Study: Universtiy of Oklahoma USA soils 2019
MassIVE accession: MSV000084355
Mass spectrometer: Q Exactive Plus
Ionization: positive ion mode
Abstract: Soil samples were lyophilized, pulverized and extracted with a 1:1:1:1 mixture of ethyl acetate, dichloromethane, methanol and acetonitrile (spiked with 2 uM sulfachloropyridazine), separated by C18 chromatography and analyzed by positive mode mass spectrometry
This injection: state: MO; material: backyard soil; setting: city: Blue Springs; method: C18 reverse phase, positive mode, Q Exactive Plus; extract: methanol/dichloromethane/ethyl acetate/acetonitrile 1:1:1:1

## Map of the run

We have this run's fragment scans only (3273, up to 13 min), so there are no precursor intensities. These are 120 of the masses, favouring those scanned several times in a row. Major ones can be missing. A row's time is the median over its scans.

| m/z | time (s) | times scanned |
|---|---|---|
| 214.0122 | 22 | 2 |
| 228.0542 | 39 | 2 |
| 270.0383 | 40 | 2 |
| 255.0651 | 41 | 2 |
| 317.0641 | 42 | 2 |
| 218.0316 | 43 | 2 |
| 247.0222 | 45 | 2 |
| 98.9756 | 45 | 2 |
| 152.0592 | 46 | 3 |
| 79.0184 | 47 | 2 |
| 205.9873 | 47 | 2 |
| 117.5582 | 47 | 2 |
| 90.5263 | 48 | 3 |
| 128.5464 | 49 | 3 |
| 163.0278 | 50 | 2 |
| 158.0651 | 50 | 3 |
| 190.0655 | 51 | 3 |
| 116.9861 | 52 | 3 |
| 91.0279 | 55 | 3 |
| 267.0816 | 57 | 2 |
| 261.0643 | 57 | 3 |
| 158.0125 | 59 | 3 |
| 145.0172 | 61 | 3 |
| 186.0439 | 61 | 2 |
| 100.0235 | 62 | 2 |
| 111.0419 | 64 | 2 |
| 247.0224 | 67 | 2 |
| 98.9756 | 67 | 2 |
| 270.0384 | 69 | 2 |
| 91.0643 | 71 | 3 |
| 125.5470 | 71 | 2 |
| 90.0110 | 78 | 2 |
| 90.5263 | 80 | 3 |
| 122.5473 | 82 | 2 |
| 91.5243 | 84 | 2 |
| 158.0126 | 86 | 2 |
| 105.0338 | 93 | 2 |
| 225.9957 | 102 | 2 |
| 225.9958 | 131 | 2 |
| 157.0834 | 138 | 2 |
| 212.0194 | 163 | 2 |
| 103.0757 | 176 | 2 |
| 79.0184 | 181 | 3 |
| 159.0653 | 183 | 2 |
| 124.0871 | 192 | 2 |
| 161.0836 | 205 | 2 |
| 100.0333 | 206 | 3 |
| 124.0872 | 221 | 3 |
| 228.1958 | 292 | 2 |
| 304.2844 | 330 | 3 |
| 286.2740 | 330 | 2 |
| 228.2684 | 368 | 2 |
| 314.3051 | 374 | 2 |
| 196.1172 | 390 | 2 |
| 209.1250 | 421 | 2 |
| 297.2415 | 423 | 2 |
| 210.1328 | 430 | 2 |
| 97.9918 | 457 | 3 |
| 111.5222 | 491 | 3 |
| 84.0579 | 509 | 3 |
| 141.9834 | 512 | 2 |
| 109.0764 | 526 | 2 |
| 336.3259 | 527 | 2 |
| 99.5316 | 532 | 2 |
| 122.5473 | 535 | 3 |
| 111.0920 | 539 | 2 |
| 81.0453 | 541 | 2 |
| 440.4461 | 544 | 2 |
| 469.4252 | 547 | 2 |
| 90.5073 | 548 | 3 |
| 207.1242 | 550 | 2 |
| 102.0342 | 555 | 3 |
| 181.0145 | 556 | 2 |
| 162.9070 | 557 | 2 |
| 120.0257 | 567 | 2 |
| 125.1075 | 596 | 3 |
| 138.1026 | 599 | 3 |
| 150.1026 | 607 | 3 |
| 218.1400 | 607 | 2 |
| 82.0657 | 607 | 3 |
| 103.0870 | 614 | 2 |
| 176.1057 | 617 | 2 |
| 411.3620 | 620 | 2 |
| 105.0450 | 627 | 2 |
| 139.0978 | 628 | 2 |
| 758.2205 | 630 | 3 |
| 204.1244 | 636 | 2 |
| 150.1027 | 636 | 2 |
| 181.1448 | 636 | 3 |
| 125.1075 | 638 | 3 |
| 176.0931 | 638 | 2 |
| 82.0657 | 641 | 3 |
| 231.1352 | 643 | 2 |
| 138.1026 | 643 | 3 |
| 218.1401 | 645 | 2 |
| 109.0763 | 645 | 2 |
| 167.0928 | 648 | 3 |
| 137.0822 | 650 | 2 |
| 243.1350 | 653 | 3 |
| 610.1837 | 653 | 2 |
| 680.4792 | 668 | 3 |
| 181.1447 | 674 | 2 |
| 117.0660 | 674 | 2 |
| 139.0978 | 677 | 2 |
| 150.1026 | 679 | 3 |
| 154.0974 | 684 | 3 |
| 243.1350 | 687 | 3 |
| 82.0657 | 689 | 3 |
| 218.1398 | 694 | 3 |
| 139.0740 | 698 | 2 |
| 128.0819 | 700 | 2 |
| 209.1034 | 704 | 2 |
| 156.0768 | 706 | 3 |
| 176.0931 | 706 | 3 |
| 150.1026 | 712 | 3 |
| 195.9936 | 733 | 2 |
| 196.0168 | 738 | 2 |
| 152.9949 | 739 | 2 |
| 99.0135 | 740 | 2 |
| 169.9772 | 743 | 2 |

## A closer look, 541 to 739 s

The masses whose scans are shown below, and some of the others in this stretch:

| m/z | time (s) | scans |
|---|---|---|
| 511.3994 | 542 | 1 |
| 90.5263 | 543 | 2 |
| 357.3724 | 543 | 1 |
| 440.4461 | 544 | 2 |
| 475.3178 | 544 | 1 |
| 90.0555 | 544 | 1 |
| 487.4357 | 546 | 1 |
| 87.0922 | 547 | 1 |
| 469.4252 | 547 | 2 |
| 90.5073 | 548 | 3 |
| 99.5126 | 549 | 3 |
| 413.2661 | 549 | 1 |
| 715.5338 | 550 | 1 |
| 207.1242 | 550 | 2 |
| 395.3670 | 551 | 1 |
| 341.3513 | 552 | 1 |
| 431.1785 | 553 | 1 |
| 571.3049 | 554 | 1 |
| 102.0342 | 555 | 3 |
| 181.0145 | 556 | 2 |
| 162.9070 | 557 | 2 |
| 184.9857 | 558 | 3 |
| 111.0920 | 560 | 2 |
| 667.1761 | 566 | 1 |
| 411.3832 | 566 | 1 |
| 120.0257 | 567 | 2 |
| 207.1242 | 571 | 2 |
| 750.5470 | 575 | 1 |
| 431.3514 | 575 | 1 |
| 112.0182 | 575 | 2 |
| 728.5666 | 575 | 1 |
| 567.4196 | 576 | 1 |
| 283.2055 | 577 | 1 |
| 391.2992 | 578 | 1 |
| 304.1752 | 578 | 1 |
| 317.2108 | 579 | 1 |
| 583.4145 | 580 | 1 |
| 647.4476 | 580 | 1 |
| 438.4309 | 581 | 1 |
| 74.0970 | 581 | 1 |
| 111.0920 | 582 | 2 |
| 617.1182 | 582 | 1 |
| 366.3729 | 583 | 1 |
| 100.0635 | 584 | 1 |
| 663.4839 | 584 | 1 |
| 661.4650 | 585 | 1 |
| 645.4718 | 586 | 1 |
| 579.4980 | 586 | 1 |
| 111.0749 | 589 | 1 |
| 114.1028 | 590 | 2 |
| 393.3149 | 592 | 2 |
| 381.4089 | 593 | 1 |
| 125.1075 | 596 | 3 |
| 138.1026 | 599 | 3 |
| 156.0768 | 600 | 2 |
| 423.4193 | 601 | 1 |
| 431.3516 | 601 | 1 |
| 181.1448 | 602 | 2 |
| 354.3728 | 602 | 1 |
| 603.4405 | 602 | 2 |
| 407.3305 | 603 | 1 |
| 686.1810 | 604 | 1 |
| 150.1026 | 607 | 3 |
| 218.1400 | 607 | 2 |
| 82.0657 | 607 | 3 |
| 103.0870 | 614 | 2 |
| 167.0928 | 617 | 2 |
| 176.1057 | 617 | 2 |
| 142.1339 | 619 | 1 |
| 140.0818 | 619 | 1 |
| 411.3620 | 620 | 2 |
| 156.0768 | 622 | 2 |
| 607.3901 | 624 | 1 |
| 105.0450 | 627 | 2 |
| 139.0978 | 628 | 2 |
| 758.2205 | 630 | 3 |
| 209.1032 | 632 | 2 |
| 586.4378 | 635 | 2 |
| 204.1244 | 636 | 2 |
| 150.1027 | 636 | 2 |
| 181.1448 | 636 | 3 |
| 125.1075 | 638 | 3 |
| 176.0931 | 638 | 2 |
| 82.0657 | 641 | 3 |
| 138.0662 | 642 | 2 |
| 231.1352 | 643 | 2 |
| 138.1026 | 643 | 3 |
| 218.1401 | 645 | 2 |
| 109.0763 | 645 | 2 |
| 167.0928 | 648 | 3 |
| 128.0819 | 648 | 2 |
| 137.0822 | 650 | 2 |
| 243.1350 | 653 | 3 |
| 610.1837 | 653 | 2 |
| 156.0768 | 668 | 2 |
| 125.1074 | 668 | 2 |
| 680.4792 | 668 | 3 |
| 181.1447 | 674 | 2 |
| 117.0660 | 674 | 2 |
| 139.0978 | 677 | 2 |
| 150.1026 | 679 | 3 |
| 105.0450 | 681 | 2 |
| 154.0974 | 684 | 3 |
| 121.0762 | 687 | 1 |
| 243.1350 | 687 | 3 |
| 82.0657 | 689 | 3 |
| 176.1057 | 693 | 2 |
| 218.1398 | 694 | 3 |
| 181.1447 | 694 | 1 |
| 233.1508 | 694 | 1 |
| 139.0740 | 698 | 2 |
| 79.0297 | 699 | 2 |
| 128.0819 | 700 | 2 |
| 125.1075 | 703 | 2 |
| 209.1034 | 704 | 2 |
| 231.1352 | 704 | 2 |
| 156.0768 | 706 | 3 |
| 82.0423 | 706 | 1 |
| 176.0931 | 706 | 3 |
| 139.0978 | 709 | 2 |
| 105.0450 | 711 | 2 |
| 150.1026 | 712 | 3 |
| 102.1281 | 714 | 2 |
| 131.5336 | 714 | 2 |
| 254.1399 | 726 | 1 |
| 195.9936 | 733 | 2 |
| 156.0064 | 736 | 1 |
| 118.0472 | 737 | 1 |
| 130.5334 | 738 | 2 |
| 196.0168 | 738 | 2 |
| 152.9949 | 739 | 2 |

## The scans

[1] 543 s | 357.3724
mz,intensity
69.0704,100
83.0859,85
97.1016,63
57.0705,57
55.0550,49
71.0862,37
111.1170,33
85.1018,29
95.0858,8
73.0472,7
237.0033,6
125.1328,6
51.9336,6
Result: Likely formula C23H48O2 ([M+H]+, ion C23H49O2+). (p = 0.79).
Possible structures for C23H48O2 [M+H]+ (probability): 9% tricosane-1,13-diol, CCCCCCCCCCC(O)CCCCCCCCCCCCO; 8% tricosane-1,12-diol, CCCCCCCCCCCC(O)CCCCCCCCCCCO; 4% tricosane-1,23-diol, OCCCCCCCCCCCCCCCCCCCCCCCO; 79% not listed

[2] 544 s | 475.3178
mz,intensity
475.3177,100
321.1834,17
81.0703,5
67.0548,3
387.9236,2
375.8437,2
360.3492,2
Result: Best ion formula, uncertain: C30H44NaO3+. (p = 0.62)

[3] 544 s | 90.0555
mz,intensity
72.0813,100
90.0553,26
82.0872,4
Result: Ion formula C3H8NO2+; adduct and structure open. This scan alone may not settle the call. Some main peaks are unassigned, so the spectrum may be mixed.

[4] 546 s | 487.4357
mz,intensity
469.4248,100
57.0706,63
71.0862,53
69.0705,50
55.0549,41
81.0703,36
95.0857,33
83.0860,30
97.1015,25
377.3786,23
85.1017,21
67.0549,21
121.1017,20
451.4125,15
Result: Losses from the precursor: H2O to 469.4248. Tentatively the lipid MG 26:0;O (C29H58O5, [M+H]+). (p = 0.53)

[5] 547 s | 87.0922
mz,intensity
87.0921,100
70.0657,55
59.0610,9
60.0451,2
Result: Losses from the precursor: NH3 to 70.0657, C2H4 to 59.0610. Tentatively Piperazine, C1CNCCN1 (C4H10N2, [M+H]+). (p = 0.69).
Possible structures for C4H10N2 [M+H]+ (probability): 69% Piperazine, C1CNCCN1; 4% pyrrolidin-3-amine, NC1CCNC1; 27% not listed

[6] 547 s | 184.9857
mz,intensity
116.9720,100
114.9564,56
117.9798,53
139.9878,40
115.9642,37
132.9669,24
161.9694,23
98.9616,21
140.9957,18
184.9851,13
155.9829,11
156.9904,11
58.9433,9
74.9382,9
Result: Likely inorganic or metal-containing ion. (p = 0.80)

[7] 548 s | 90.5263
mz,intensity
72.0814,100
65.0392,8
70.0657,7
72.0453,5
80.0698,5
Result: No formula scored well. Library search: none.

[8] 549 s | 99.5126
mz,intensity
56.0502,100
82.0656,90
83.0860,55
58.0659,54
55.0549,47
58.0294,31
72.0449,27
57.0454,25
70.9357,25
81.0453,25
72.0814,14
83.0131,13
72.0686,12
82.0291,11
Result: No formula scored well. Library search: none.

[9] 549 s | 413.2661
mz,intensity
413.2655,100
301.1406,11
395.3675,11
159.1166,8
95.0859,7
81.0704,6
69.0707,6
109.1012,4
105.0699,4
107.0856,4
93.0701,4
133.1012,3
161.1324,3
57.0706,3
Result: Likely formula C24H38O4 ([M+Na]+, ion C24H38NaO4+). (p = 0.94).
Possible structures for C24H38O4 [M+Na]+ (probability): 18% dioctyl benzene-1,4-dicarboxylate, CCCCCCCCOC(=O)c1ccc(C(=O)OCCCCCCCC)cc1; 10% Bis(2-ethylhexyl) terephthalate, CCCCC(CC)COC(=O)c1ccc(C(=O)OCC(CC)CCCC)cc1; 6% bis(2-ethylhexyl) benzene-1,3-dicarboxylate, CCCCC(CC)COC(=O)c1cccc(C(=O)OCC(CC)CCCC)c1; 66% not listed

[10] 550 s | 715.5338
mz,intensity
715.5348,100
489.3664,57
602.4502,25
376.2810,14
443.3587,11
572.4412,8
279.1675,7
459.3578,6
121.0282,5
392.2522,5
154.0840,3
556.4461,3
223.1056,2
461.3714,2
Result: Best ion formula, uncertain: C39H72N4NaO6+. (p = 0.69)

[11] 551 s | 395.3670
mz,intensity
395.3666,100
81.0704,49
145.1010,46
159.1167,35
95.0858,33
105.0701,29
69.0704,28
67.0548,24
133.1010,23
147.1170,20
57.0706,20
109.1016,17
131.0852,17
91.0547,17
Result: Likely formula C29H50O2 ([M+H-2H2O]+, ion C29H47+). (p = 0.80) Class: Steroids and steroid derivatives. This scan alone may not settle the call.

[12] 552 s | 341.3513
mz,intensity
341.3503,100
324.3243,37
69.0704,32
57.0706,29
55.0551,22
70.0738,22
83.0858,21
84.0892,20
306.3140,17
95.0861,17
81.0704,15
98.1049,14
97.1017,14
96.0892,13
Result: Losses from the precursor: NH3 to 324.3243, H2O + NH3 to 306.3140. Fragments with one fitting formula: 95.0861 C7H11+, 83.0858 C6H11+, 69.0704 C5H9+, 57.0706 C4H9+, 55.0551 C4H7+. No formula scored well. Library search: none.

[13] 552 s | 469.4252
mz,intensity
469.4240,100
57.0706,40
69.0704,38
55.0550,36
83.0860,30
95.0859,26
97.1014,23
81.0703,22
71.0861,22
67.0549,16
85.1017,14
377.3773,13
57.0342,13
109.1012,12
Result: Appears at about the same time as scan 4, and together they fit one molecule, C29H58O5, as [M+H]+ there and [M+H-H2O]+ here. From this scan alone: Likely the lipid MG 26:1 (C29H56O4, [M+H]+). (p = 0.85)

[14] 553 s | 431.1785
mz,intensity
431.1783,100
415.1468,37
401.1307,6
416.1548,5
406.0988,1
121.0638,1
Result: Tentatively CC(C)(C)c1ccc2oc(-c3ccc(-c4nc5cc(C(C)(C)C)ccc5o4)s3)nc2c1 (C26H26N2O2S, [M+H]+). (p = 0.59). Class: Benzoxazoles.
Possible structures for C26H26N2O2S [M+H]+ (probability): 59% CC(C)(C)c1ccc2oc(-c3ccc(-c4nc5cc(C(C)(C)C)ccc5o4)s3)nc2c1; 5% CC1(C)CCN2CCC(C)(C)c3c2c1cc1cc(-c2nc4ccccc4s2)c(=O)oc31; 36% not listed

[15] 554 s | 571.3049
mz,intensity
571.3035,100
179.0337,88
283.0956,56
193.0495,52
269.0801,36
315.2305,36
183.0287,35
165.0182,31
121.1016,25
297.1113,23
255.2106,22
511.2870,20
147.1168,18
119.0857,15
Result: Fragments with one fitting formula: 147.1168 C11H15+, 121.1016 C9H13+, 119.0857 C9H11+. Ranked ion formulas (unconfirmed): C36H43O6+, score 0.52. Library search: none.

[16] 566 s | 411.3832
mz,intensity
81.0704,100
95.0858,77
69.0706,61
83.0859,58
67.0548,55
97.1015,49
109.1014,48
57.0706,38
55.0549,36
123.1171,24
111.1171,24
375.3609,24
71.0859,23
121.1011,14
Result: Ion formula C26H51O3+; adduct and structure open. (p = 0.99)

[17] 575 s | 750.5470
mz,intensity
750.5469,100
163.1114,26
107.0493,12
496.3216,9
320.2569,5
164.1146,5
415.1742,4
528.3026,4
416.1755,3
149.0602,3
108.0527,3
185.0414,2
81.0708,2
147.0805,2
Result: Likely the lipid HexCer 35:2;O3 (C41H77NO9, [M+Na]+). This ion alone may not settle the call. (p = 0.83)

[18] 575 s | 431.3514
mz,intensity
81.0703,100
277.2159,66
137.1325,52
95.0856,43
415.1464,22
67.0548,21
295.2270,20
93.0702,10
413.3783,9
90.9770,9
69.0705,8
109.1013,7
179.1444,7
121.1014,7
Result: Best ion formula, uncertain: C28H47O3+. (p = 0.61)

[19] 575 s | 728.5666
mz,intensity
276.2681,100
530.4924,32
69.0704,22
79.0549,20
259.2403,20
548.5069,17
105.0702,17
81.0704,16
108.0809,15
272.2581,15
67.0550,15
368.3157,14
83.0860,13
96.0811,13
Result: Appears at about the same time as scan 17, and together they fit one molecule, C41H77NO9, as [M+Na]+ there and [M+H]+ here. [M+H]+ of HexCer 35:2;O3, C41H77NO9. (p = 0.95)

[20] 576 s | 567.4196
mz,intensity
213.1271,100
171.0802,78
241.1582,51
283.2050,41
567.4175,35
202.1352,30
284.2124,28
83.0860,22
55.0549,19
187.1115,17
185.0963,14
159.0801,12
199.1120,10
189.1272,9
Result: Best ion formula, uncertain: C40H55O2+. (p = 0.53)

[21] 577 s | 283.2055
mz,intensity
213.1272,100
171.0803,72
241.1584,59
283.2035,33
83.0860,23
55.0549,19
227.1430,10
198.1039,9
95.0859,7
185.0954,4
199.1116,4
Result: Ion formula C20H27O+; adduct and structure open. (p = 1.00)

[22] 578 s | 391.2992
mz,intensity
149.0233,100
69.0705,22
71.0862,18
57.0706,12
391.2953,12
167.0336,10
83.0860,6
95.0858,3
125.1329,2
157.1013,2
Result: Fragments with one fitting formula: 83.0860 C6H11+, 71.0862 C5H11+, 69.0705 C5H9+, 57.0706 C4H9+. No formula scored well. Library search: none.

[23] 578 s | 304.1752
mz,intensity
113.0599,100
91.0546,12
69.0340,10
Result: [M+NH4]+ of C14H22O6, probably C=C(C)C(=O)OCCOCCOCCOC(=O)C(=C)C. (p = 0.75). Class: Carboxylic acids and derivatives.
Possible structures for C14H22O6 [M+NH4]+ (probability): 75% C=C(C)C(=O)OCCOCCOCCOC(=O)C(=C)C; 25% not listed

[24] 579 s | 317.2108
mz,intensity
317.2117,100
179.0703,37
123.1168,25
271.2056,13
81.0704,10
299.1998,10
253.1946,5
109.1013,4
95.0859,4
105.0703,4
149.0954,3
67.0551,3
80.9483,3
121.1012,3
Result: Ion formula C20H29O3+; adduct and structure open. (p = 1.00)

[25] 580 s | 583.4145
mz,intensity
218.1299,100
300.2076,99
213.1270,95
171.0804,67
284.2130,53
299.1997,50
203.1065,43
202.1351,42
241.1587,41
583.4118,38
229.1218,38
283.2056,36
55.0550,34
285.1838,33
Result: Ion formula C40H55O3+; adduct and structure open. (p = 0.93) Class: Prenol lipids.

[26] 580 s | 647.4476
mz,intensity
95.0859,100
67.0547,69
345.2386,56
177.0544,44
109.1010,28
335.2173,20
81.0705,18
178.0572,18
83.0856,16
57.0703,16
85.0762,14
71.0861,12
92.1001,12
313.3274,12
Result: Best ion formula, uncertain: C36H64NaO8+. This scan alone may not settle the call. (p = 0.69)

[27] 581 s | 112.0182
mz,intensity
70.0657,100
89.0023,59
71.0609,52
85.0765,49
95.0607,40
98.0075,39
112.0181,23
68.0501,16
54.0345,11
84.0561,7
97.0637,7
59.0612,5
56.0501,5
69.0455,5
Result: No formula scored well. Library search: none.

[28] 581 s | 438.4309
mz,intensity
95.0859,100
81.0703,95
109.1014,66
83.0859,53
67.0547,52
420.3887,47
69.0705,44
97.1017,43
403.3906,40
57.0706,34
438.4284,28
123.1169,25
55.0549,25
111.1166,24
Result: Ion formula C28H56NO2+; adduct and structure open. (p = 0.99)

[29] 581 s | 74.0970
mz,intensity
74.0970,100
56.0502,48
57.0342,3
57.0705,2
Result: Best ion formula, uncertain: C4H12N+.

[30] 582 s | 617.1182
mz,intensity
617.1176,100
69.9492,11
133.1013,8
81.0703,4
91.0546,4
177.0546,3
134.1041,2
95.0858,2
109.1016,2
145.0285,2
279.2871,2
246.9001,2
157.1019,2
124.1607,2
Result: Fragments with one fitting formula: 133.1013 C10H13+, 109.1016 C8H13+, 95.0858 C7H11+, 91.0546 C7H7+, 81.0703 C6H9+. Commonly read as 91.0546 (benzyl or tropylium), though other structures fit. No formula scored well. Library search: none.

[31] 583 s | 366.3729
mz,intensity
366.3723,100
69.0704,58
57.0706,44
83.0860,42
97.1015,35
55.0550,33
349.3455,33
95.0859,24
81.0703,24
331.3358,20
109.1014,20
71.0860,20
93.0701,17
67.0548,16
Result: Losses from the precursor: H2O + NH3 to 331.3358. Likely formula C24H47NO ([M+H]+, ion C24H48NO+). (p = 0.95) Class: Fatty Acyls.

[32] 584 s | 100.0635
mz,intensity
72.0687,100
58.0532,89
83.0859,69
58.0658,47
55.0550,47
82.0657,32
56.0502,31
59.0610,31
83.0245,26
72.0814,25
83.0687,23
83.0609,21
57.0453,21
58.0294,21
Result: Losses from the precursor: CO to 72.0687, C2H2O to 58.0532. Fragments with one fitting formula: 83.0609 C4H7N2+, 59.0610 C2H7N2+, 58.0658 C3H8N+, 56.0502 C3H6N+, 55.0550 C4H7+. No formula scored well. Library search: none.

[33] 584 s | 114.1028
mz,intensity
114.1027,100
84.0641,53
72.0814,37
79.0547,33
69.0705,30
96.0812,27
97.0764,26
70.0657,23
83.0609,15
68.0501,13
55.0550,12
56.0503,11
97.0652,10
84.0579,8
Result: Losses from the precursor: NH3 to 97.0764, CH5N to 83.0609. Best ion formula, uncertain: C5H12N3+.

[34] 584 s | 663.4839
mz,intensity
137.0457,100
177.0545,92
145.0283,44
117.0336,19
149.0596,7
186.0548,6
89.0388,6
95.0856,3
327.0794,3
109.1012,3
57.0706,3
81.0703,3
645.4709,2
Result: Ion formula C39H67O8+; adduct and structure open. (p = 0.92)

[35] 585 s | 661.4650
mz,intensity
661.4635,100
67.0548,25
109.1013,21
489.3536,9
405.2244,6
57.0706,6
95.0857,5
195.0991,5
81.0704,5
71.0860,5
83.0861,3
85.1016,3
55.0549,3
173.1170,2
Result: Best ion formula, uncertain: C37H66NaO8+.

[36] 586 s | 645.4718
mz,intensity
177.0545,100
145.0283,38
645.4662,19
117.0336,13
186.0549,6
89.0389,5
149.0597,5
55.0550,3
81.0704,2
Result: Best ion formula, uncertain: C39H65O7+. (p = 0.87)

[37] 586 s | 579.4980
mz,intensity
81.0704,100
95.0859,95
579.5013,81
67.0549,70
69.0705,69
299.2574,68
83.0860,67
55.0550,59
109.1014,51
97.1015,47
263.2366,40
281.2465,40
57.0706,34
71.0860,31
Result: Best ion formula, uncertain: C36H67O5+. This scan alone may not settle the call. (p = 0.84)

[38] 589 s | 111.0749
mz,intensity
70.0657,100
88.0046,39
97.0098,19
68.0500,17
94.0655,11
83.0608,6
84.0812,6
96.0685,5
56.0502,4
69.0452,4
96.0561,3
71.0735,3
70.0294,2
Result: No formula scored well. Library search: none.

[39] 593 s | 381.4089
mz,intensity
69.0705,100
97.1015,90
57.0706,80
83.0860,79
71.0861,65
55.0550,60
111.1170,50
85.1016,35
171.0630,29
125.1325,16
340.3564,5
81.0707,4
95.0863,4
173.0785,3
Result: Ion formula C26H53O+; adduct and structure open. (p = 0.99)

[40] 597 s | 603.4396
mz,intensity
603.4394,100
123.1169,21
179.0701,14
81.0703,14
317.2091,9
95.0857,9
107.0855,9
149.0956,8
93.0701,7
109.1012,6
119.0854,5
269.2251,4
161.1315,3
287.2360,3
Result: Best ion formula, uncertain: C40H59O4+. (p = 0.56)

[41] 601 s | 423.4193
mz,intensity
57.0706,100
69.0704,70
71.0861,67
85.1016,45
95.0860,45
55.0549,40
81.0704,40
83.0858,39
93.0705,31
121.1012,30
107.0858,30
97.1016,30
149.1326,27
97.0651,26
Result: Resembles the [M+H]+ spectrum of FA 22:1 (m/z 339.3258); the precursor differs by +C6H12. So [M+H]+ of C28H54O2. Probably C6H12 more (longer chain); the site is not known. Treat the relationship as a lead only.

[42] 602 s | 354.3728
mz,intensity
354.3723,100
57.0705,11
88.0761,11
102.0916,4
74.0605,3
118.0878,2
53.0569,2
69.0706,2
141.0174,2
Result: Likely formula C23H47NO ([M+H]+, ion C23H48NO+). (p = 0.94). Class: Fatty Acyls.
Possible structures for C23H47NO [M+H]+ (probability): 49% tricosanamide, CCCCCCCCCCCCCCCCCCCCCCC(N)=O; 51% not listed

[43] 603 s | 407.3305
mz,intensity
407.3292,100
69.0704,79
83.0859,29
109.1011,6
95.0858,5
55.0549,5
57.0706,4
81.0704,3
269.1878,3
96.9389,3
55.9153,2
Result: Best ion formula, uncertain: C29H43O+. (p = 0.83) Class: Steroids and steroid derivatives.

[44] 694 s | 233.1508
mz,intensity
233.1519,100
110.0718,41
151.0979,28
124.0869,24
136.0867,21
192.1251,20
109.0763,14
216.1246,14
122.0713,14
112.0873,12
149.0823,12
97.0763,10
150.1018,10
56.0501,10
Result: Ion formula C11H17N6+; adduct and structure open. This ion alone may not settle the call. (p = 0.98)

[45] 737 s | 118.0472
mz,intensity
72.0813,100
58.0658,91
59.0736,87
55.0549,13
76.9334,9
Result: Fragments with one fitting formula: 55.0549 C4H7+. No formula scored well. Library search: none.

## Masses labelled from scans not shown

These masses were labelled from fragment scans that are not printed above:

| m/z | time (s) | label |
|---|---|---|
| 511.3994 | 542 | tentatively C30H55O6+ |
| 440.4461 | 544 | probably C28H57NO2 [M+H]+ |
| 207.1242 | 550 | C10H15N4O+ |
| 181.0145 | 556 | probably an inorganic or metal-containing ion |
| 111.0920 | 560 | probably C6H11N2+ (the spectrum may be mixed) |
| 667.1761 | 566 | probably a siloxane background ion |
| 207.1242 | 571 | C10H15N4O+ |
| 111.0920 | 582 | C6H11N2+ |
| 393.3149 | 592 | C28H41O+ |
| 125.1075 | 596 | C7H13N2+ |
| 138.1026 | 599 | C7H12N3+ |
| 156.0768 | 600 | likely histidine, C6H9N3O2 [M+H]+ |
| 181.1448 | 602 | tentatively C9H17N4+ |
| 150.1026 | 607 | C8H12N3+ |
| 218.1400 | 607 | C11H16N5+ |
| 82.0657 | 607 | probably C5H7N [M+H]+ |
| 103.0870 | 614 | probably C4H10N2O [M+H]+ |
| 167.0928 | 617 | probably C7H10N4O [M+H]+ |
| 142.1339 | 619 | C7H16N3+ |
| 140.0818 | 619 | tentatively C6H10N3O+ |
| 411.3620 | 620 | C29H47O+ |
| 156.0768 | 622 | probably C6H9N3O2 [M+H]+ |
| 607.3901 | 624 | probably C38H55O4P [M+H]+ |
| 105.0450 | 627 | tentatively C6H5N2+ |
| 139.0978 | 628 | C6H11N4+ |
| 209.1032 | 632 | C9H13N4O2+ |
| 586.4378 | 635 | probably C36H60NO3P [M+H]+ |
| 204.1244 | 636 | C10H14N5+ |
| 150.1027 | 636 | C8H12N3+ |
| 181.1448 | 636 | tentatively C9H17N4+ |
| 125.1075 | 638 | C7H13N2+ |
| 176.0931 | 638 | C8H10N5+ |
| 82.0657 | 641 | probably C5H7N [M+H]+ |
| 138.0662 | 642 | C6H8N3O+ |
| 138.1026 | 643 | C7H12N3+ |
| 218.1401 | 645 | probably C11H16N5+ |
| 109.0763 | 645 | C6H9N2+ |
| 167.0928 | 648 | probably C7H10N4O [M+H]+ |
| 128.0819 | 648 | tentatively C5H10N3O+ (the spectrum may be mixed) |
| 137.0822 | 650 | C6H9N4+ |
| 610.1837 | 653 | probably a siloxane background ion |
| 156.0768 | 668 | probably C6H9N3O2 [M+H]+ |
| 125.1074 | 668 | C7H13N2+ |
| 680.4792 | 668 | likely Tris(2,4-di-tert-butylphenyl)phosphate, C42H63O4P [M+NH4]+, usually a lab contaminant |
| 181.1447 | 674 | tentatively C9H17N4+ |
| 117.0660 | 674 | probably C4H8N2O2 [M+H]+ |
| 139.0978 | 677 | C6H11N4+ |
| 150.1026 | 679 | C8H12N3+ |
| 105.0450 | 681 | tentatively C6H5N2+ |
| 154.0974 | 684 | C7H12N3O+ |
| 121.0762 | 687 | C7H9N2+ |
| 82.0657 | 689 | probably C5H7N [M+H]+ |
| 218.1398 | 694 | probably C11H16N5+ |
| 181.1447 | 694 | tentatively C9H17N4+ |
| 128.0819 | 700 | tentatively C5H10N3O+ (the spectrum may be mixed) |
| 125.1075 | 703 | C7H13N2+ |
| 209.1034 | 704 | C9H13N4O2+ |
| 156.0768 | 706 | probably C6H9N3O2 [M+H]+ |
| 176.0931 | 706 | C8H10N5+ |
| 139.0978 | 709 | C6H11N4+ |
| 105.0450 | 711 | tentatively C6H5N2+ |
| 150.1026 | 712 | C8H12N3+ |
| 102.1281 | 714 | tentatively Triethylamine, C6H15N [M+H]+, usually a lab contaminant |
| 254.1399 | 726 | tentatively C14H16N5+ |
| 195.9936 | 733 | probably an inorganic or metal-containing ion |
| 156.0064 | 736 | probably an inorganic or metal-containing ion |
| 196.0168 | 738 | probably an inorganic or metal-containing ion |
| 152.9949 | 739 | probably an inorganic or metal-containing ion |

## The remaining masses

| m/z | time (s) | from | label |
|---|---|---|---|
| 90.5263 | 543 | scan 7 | unassigned |
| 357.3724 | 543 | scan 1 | probably C23H48O2 [M+H]+ |
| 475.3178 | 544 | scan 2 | tentatively C30H44NaO3+ |
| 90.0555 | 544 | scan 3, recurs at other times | probably C3H8NO2+ (the spectrum may be mixed) (perhaps background, or a peak's tail) |
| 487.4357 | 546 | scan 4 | tentatively MG 26:0;O, C29H58O5 [M+H]+ |
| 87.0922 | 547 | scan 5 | tentatively Piperazine, C4H10N2 [M+H]+ |
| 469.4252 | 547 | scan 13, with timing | likely MG 26:1, C29H56O4 [M+H]+, though it may just be [M+H-H2O]+ of the molecule that gives 487.4357 (tentatively MG 26:0;O) |
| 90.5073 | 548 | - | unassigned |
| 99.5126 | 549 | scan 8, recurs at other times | unassigned (perhaps background, or a peak's tail) |
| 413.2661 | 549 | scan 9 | probably C24H38O4 [M+Na]+ |
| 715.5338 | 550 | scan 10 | tentatively C39H72N4NaO6+ |
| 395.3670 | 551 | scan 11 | probably C29H50O2 [M+H-2H2O]+ |
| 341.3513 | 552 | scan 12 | unassigned |
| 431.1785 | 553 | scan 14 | tentatively CC(C)(C)c1ccc2oc(-c3ccc(-c4nc5cc(C(C)(C)C)ccc5o4)s3)nc2c1, C26H26N2O2S [M+H]+, usually a lab contaminant |
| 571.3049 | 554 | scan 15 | unassigned |
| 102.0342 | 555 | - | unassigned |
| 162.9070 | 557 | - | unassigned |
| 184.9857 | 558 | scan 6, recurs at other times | probably an inorganic or metal-containing ion (perhaps background, or a peak's tail) |
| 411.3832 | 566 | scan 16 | C26H51O3+ |
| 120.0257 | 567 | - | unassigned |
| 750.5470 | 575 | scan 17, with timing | probably [M+Na]+ of the molecule that gives 728.5666 (HexCer 35:2;O3) |
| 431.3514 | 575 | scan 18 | tentatively C28H47O3+ |
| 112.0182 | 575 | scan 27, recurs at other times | unassigned (perhaps background, or a peak's tail) |
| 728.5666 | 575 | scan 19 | HexCer 35:2;O3, C41H77NO9 [M+H]+ |
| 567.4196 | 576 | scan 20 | tentatively C40H55O2+ |
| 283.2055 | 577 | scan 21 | C20H27O+ |
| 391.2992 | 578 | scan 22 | unassigned |
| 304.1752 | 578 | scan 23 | likely C=C(C)C(=O)OCCOCCOCCOC(=O)C(=C)C, C14H22O6 [M+NH4]+, usually a lab contaminant |
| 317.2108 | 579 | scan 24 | C20H29O3+ |
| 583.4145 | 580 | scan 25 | C40H55O3+ |
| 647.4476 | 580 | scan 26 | tentatively C36H64NaO8+ |
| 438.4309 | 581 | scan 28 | C28H56NO2+ |
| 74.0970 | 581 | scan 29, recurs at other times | tentatively C4H12N+ (perhaps background, or a peak's tail) |
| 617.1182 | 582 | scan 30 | unassigned |
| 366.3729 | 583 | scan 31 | probably C24H47NO [M+H]+ |
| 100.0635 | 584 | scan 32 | unassigned |
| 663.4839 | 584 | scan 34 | C39H67O8+ |
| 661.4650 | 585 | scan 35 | tentatively C37H66NaO8+ |
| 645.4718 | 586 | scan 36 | tentatively C39H65O7+ |
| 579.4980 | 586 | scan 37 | tentatively C36H67O5+ |
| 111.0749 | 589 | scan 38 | unassigned |
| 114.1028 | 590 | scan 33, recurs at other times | tentatively C5H12N3+ (perhaps background, or a peak's tail) |
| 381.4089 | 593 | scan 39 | C26H53O+ |
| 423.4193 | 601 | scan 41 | probably C28H54O2 [M+H]+ |
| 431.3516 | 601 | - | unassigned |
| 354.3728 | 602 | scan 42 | probably C23H47NO [M+H]+ |
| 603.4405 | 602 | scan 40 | tentatively C40H59O4+ |
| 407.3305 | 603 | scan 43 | tentatively C29H43O+ |
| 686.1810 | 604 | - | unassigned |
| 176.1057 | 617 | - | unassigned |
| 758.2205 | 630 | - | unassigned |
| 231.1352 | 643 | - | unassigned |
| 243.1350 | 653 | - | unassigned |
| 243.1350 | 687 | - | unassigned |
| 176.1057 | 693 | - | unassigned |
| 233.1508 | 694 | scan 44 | probably C11H17N6+ |
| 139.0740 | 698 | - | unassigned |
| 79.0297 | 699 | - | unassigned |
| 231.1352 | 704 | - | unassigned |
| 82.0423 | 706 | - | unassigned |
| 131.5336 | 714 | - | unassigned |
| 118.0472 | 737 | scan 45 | unassigned |
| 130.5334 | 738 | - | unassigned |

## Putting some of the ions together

- At 575 s, 2 masses probably come from one molecule, HexCer 35:2;O3 (C41H77NO9): 728.5666 [M+H]+ and 750.5470 [M+Na]+.